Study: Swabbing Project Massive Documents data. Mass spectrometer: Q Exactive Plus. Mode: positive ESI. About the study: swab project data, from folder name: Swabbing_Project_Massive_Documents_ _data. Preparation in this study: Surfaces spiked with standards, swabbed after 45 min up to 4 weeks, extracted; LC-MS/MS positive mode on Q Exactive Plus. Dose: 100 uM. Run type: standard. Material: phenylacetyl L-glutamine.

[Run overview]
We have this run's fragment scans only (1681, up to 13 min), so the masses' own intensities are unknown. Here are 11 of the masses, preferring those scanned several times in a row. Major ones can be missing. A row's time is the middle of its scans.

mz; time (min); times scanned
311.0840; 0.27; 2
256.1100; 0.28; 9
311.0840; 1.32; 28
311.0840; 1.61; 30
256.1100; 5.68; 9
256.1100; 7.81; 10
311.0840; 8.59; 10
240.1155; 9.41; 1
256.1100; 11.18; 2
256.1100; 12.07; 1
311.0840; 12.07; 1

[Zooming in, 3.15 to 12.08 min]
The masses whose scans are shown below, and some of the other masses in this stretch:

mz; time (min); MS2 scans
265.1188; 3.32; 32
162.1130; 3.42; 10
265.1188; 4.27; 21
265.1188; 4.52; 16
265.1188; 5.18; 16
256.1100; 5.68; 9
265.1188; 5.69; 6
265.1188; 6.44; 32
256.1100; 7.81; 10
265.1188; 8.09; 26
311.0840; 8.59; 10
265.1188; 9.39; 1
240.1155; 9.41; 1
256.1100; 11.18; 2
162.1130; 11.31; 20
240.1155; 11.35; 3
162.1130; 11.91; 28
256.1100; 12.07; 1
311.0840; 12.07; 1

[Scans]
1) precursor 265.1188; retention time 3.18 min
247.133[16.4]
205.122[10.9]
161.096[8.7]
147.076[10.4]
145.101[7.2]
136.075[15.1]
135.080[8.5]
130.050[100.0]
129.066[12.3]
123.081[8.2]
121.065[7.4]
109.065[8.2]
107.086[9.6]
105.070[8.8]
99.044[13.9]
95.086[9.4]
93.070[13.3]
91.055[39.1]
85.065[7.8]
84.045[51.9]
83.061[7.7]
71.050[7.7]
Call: Phenylacetylglutamine, NC(=O)CCC(NC(=O)Cc1ccccc1)C(=O)O; C13H16N2O4, [M+H]+. No standard was run. Class: Carboxylic acids and derivatives.
Chance of each structure for C13H16N2O4 [M+H]+: 1.00 Phenylacetylglutamine, NC(=O)CCC(NC(=O)Cc1ccccc1)C(=O)O | 0.00 other
Peak formulas, by exact mass: 161.096: C11H13O+ | 147.076: C5H11N2O3+ (piece *NC(CCC(N)=O)C(=O)O) | 145.101: C11H13+ | 136.075: C8H10NO+ (piece *NC(=O)Cc1ccccc1) | 135.080: C9H11O+ | 130.050: C5H8NO3+ (piece *C(CCC(N)=O)C(=O)O) | 129.066: C5H9N2O2+ | 123.081: C8H11O+ | 121.065: C8H9O+ (piece *C(=O)Cc1ccccc1) | 109.065: C7H9O+ | 107.086: C8H11+ | 105.070: C8H9+ | 99.044: C5H7O2+ | 95.086: C7H11+ | 93.070: C7H9+ (piece *Cc1ccccc1) | 91.055: C7H7+ benzyl/tropylium | 85.065: C5H9O+ | 84.045: C4H6NO+ | 83.061: C4H7N2+ | 71.050: C4H7O+

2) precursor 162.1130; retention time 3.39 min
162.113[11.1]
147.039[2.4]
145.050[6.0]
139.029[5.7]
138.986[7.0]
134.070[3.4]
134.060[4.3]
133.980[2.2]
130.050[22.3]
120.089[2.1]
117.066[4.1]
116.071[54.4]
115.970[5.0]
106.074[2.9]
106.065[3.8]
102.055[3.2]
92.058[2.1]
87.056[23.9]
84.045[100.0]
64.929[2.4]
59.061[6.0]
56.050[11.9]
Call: The ion is C7H16NO3+.
Peak formulas, by exact mass: 162.113: precursor | 116.071: C5H10NO2+ loss of C2H6O | 84.045: C4H6NO+ | 56.050: C3H6N+

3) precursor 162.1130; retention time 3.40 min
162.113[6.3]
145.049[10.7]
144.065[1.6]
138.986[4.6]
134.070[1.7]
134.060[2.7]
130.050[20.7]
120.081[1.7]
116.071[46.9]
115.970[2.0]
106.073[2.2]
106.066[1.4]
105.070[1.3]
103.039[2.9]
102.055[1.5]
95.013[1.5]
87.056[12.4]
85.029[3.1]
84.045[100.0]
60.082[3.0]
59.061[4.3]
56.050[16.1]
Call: The ion is C7H16NO3+. Class: Organonitrogen compounds.
Peak formulas, by exact mass: 162.113: precursor | 116.071: C5H10NO2+ loss of C2H6O | 84.045: C4H6NO+ | 56.050: C3H6N+

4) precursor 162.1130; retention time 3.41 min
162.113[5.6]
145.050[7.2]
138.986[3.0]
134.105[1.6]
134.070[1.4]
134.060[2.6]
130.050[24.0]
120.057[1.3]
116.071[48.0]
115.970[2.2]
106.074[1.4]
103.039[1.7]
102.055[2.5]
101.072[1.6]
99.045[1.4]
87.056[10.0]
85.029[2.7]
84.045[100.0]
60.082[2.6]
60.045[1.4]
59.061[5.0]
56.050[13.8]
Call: The ion is C7H16NO3+. Class: Organonitrogen compounds.
Peak formulas, by exact mass: 162.113: precursor | 116.071: C5H10NO2+ loss of C2H6O | 84.045: C4H6NO+ | 56.050: C3H6N+

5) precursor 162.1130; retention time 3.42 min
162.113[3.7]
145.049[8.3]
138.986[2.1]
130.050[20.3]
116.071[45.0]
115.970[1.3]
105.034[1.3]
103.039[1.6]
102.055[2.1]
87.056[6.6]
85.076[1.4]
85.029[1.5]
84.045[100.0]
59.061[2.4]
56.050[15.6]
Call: The ion is C7H16NO3+. Class: Organonitrogen compounds.
Peak formulas, by exact mass: 162.113: precursor | 116.071: C5H10NO2+ loss of C2H6O | 84.045: C4H6NO+ | 56.050: C3H6N+

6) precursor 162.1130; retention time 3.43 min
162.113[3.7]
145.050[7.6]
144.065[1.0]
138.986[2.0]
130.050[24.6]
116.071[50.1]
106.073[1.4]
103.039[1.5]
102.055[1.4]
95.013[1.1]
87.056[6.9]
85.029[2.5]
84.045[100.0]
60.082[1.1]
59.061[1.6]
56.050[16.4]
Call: The ion is C7H16NO3+. Class: Organonitrogen compounds.
Peak formulas, by exact mass: 162.113: precursor | 116.071: C5H10NO2+ loss of C2H6O | 84.045: C4H6NO+ | 56.050: C3H6N+

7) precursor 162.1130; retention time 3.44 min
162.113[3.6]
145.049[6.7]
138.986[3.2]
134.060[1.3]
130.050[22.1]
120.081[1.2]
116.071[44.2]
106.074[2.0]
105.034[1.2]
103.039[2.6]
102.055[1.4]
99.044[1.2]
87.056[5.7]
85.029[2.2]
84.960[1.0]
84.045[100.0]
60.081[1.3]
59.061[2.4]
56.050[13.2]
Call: The ion is C7H16NO3+. Class: Organonitrogen compounds.
Peak formulas, by exact mass: 162.113: precursor | 116.071: C5H10NO2+ loss of C2H6O | 84.045: C4H6NO+ | 56.050: C3H6N+

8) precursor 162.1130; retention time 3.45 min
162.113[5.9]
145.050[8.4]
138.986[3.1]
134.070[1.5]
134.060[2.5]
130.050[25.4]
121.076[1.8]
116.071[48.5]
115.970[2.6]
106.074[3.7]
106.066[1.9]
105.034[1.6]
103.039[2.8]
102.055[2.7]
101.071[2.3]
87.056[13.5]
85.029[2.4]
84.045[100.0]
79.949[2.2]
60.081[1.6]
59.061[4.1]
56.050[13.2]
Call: The ion is C7H16NO3+. Class: Organonitrogen compounds.
Peak formulas, by exact mass: 162.113: precursor | 116.071: C5H10NO2+ loss of C2H6O | 84.045: C4H6NO+ | 56.050: C3H6N+

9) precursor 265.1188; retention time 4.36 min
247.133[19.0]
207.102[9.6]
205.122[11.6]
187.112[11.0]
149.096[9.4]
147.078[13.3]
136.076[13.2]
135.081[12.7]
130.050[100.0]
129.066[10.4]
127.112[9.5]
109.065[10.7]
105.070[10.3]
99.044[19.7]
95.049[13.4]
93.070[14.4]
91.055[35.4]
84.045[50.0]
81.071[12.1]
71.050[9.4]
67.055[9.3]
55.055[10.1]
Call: Phenylacetylglutamine, NC(=O)CCC(NC(=O)Cc1ccccc1)C(=O)O; C13H16N2O4, [M+H]+. No standard was run. Class: Carboxylic acids and derivatives.
Chance of each structure for C13H16N2O4 [M+H]+: 0.94 Phenylacetylglutamine, NC(=O)CCC(NC(=O)Cc1ccccc1)C(=O)O | 0.06 other
Peak formulas, by exact mass: 207.102: C12H15O3+ loss of CH2N2O | 149.096: C10H13O+ | 136.076: C8H10NO+ (piece *NC(=O)Cc1ccccc1) | 135.081: C9H11O+ | 130.050: C5H8NO3+ (piece *C(CCC(N)=O)C(=O)O) | 129.066: C5H9N2O2+ | 109.065: C7H9O+ | 105.070: C8H9+ | 99.044: C5H7O2+ | 95.049: C6H7O+ | 93.070: C7H9+ (piece *Cc1ccccc1) | 91.055: C7H7+ benzyl/tropylium | 84.045: C4H6NO+ | 81.071: C6H9+ | 71.050: C4H7O+ | 67.055: C5H7+ | 55.055: C4H7+

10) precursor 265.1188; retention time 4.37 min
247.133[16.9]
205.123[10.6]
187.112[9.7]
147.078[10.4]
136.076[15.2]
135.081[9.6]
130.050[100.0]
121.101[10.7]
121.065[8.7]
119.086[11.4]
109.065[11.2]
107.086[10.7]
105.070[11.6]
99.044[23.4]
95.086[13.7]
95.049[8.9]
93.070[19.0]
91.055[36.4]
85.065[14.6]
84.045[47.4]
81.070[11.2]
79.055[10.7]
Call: Phenylacetylglutamine, NC(=O)CCC(NC(=O)Cc1ccccc1)C(=O)O; C13H16N2O4, [M+H]+. No standard was run. Class: Carboxylic acids and derivatives.
Chance of each structure for C13H16N2O4 [M+H]+: 1.00 Phenylacetylglutamine, NC(=O)CCC(NC(=O)Cc1ccccc1)C(=O)O | 0.00 other
Peak formulas, by exact mass: 147.078: C5H11N2O3+ (piece *NC(CCC(N)=O)C(=O)O) | 136.076: C8H10NO+ (piece *NC(=O)Cc1ccccc1) | 135.081: C9H11O+ | 130.050: C5H8NO3+ (piece *C(CCC(N)=O)C(=O)O) | 121.101: C9H13+ | 121.065: C8H9O+ (piece *C(=O)Cc1ccccc1) | 119.086: C9H11+ | 109.065: C7H9O+ | 107.086: C8H11+ | 105.070: C8H9+ | 99.044: C5H7O2+ | 95.086: C7H11+ | 95.049: C6H7O+ | 93.070: C7H9+ (piece *Cc1ccccc1) | 91.055: C7H7+ benzyl/tropylium | 85.065: C5H9O+ | 84.045: C4H6NO+ | 81.070: C6H9+ | 79.055: C6H7+ (piece *c1ccccc1)

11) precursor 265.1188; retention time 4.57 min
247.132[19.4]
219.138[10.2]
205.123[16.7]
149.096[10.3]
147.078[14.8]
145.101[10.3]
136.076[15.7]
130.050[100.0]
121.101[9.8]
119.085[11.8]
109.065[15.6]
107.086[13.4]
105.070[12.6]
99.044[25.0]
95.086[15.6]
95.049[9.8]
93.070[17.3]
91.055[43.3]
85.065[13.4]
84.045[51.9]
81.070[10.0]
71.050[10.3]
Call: Phenylacetylglutamine, NC(=O)CCC(NC(=O)Cc1ccccc1)C(=O)O; C13H16N2O4, [M+H]+. No standard was run. Class: Carboxylic acids and derivatives.
Chance of each structure for C13H16N2O4 [M+H]+: 1.00 Phenylacetylglutamine, NC(=O)CCC(NC(=O)Cc1ccccc1)C(=O)O | 0.00 other
Peak formulas, by exact mass: 149.096: C10H13O+ | 145.101: C11H13+ | 136.076: C8H10NO+ (piece *NC(=O)Cc1ccccc1) | 130.050: C5H8NO3+ (piece *C(CCC(N)=O)C(=O)O) | 121.101: C9H13+ | 119.085: C9H11+ | 109.065: C7H9O+ | 107.086: C8H11+ | 105.070: C8H9+ | 99.044: C5H7O2+ | 95.086: C7H11+ | 95.049: C6H7O+ | 93.070: C7H9+ (piece *Cc1ccccc1) | 91.055: C7H7+ benzyl/tropylium | 85.065: C5H9O+ | 84.045: C4H6NO+ | 81.070: C6H9+ | 71.050: C4H7O+

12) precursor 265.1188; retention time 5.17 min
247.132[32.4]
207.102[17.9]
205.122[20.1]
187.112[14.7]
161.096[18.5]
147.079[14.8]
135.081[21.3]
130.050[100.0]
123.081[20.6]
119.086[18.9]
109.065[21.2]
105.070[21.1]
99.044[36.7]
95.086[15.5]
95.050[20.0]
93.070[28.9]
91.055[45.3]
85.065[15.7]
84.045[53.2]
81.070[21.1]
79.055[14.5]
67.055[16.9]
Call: Tentative composition C13H17N2O4+.
Chance of each structure for C13H16N2O4 [M+H]+: 0.24 Phenylacetylglutamine, NC(=O)CCC(NC(=O)Cc1ccccc1)C(=O)O | 0.76 other
Peak formulas, by exact mass: 207.102: C12H15O3+ loss of CH2N2O | 161.096: C11H13O+ | 135.081: C9H11O+ | 130.050: C5H8NO3+ | 123.081: C8H11O+ | 119.086: C9H11+ | 109.065: C7H9O+ | 105.070: C8H9+ | 99.044: C5H7O2+ | 95.086: C7H11+ | 95.050: C6H7O+ | 93.070: C7H9+ | 91.055: C7H7+ | 85.065: C5H9O+ | 84.045: C4H6NO+ | 81.070: C6H9+ | 79.055: C6H7+ | 67.055: C5H7+

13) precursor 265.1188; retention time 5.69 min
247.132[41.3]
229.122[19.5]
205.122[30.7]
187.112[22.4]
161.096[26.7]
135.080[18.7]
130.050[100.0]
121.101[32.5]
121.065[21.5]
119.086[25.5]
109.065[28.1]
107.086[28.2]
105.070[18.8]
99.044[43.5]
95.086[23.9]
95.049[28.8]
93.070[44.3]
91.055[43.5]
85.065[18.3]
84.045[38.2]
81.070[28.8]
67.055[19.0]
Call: Tentative composition C13H17N2O4+.
Peak formulas, by exact mass: 161.096: C11H13O+ | 135.080: C9H11O+ | 130.050: C5H8NO3+ | 121.101: C9H13+ | 121.065: C8H9O+ | 119.086: C9H11+ | 109.065: C7H9O+ | 107.086: C8H11+ | 105.070: C8H9+ | 99.044: C5H7O2+ | 95.086: C7H11+ | 95.049: C6H7O+ | 93.070: C7H9+ | 91.055: C7H7+ | 85.065: C5H9O+ | 84.045: C4H6NO+ | 81.070: C6H9+ | 67.055: C5H7+

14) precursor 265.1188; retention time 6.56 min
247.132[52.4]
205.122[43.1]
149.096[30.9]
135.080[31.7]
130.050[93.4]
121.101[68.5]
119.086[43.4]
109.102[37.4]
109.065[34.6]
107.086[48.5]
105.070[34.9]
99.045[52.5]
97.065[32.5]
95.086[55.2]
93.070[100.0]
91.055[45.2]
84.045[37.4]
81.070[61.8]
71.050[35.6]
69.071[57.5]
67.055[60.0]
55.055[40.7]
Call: The ion is C13H17N2O4+.
Peak formulas, by exact mass: 149.096: C10H13O+ | 135.080: C9H11O+ | 130.050: C5H8NO3+ | 121.101: C9H13+ | 119.086: C9H11+ | 109.102: C8H13+ | 109.065: C7H9O+ | 107.086: C8H11+ | 105.070: C8H9+ | 99.045: C5H7O2+ | 97.065: C6H9O+ | 95.086: C7H11+ | 93.070: C7H9+ | 91.055: C7H7+ | 84.045: C4H6NO+ | 81.070: C6H9+ | 71.050: C4H7O+ | 69.071: C5H9+ | 67.055: C5H7+ | 55.055: C4H7+

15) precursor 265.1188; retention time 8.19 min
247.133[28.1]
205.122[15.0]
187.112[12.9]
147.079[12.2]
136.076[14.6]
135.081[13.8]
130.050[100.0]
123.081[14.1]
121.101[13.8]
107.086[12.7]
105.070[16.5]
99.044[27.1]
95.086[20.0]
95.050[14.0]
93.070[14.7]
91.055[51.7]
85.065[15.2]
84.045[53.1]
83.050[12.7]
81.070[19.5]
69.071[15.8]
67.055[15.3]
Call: Phenylacetylglutamine, NC(=O)CCC(NC(=O)Cc1ccccc1)C(=O)O; C13H16N2O4, [M+H]+. No standard was run. Class: Carboxylic acids and derivatives.
Chance of each structure for C13H16N2O4 [M+H]+: 0.94 Phenylacetylglutamine, NC(=O)CCC(NC(=O)Cc1ccccc1)C(=O)O | 0.06 other
Peak formulas, by exact mass: 136.076: C8H10NO+ (piece *NC(=O)Cc1ccccc1) | 135.081: C9H11O+ | 130.050: C5H8NO3+ (piece *C(CCC(N)=O)C(=O)O) | 123.081: C8H11O+ | 121.101: C9H13+ | 107.086: C8H11+ | 105.070: C8H9+ | 99.044: C5H7O2+ | 95.086: C7H11+ | 95.050: C6H7O+ | 93.070: C7H9+ (piece *Cc1ccccc1) | 91.055: C7H7+ benzyl/tropylium | 85.065: C5H9O+ | 84.045: C4H6NO+ | 83.050: C5H7O+ | 81.070: C6H9+ | 69.071: C5H9+ | 67.055: C5H7+

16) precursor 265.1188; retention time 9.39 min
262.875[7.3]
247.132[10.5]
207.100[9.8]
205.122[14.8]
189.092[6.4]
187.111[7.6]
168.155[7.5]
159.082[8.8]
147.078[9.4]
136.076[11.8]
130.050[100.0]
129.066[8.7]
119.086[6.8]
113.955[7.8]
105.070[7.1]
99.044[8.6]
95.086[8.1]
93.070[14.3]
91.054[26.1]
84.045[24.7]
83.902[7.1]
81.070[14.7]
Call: C13H16N2O4, [M+H]+: Phenylacetylglutamine or an isomer (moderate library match). NC(=O)CCC(NC(=O)Cc1ccccc1)C(=O)O. (Carboxylic acids and derivatives).
Peak formulas, by exact mass: 147.078: C5H11N2O3+ | 136.076: C8H10NO+ | 130.050: C5H8NO3+ | 129.066: C5H9N2O2+ | 91.054: C7H7+ | 84.045: C4H6NO+

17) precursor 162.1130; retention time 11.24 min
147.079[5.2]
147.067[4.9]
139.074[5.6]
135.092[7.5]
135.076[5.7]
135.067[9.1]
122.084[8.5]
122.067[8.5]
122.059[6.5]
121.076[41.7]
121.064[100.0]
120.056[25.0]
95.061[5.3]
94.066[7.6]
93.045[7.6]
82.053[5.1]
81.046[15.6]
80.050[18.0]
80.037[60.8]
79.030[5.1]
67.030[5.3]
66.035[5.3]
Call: The ion is C7H16NO3+. A better scan would help confirm this. Some main peaks are unassigned, so the spectrum may be mixed.

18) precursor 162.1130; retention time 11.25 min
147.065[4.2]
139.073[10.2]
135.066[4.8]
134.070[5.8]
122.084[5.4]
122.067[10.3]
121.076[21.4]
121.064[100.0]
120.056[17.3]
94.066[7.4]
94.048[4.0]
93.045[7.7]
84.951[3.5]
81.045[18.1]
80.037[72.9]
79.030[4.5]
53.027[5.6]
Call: Tentative composition C7H16NO3+. A better scan would help confirm this. Some main peaks are unassigned, so the spectrum may be mixed.

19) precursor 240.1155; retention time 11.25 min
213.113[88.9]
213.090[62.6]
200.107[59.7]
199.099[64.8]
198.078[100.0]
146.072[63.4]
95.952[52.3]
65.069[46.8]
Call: Likely calcium adduct ion: CaC10H20N2O2+.

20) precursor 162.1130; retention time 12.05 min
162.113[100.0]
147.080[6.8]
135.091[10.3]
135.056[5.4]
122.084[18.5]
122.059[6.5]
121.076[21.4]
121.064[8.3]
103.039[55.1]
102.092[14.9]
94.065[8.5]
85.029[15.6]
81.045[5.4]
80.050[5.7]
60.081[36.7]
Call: The ion is C7H16NO3+.
Peak formulas, by exact mass: 162.113: precursor | 103.039: C4H7O3+ loss of C3H9N | 102.092: C5H12NO+ loss of C2H4O2 | 94.065: C6H8N+ | 85.029: C4H5O2+ | 80.050: C5H6N+ | 60.081: C3H10N+

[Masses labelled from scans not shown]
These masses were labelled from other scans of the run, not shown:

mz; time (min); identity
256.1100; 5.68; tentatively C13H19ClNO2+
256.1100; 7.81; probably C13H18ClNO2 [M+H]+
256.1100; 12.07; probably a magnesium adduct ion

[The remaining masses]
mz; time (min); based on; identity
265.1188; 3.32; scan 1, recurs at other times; Phenylacetylglutamine, C13H16N2O4 [M+H]+ (perhaps background, or a peak's tail)
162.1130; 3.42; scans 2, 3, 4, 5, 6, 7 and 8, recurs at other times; C7H16NO3+ (perhaps background, or a peak's tail)
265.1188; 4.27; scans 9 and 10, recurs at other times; Phenylacetylglutamine, C13H16N2O4 [M+H]+ (perhaps background, or a peak's tail)
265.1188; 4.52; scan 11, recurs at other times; Phenylacetylglutamine, C13H16N2O4 [M+H]+ (perhaps background, or a peak's tail)
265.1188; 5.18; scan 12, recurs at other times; tentatively C13H17N2O4+ (perhaps background, or a peak's tail)
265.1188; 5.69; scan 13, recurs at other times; tentatively C13H17N2O4+ (perhaps background, or a peak's tail)
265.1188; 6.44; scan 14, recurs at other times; C13H17N2O4+ (perhaps background, or a peak's tail)
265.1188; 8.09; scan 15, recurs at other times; Phenylacetylglutamine, C13H16N2O4 [M+H]+ (perhaps background, or a peak's tail)
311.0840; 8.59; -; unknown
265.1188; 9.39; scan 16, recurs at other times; tentatively Phenylacetylglutamine or an isomer, C13H16N2O4 [M+H]+ (perhaps background, or a peak's tail)
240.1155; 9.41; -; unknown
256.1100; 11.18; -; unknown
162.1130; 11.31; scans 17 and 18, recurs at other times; probably C7H16NO3+ (the spectrum may be mixed) (perhaps background, or a peak's tail)
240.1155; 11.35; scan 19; probably a calcium adduct ion
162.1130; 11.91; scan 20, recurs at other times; C7H16NO3+ (perhaps background, or a peak's tail)
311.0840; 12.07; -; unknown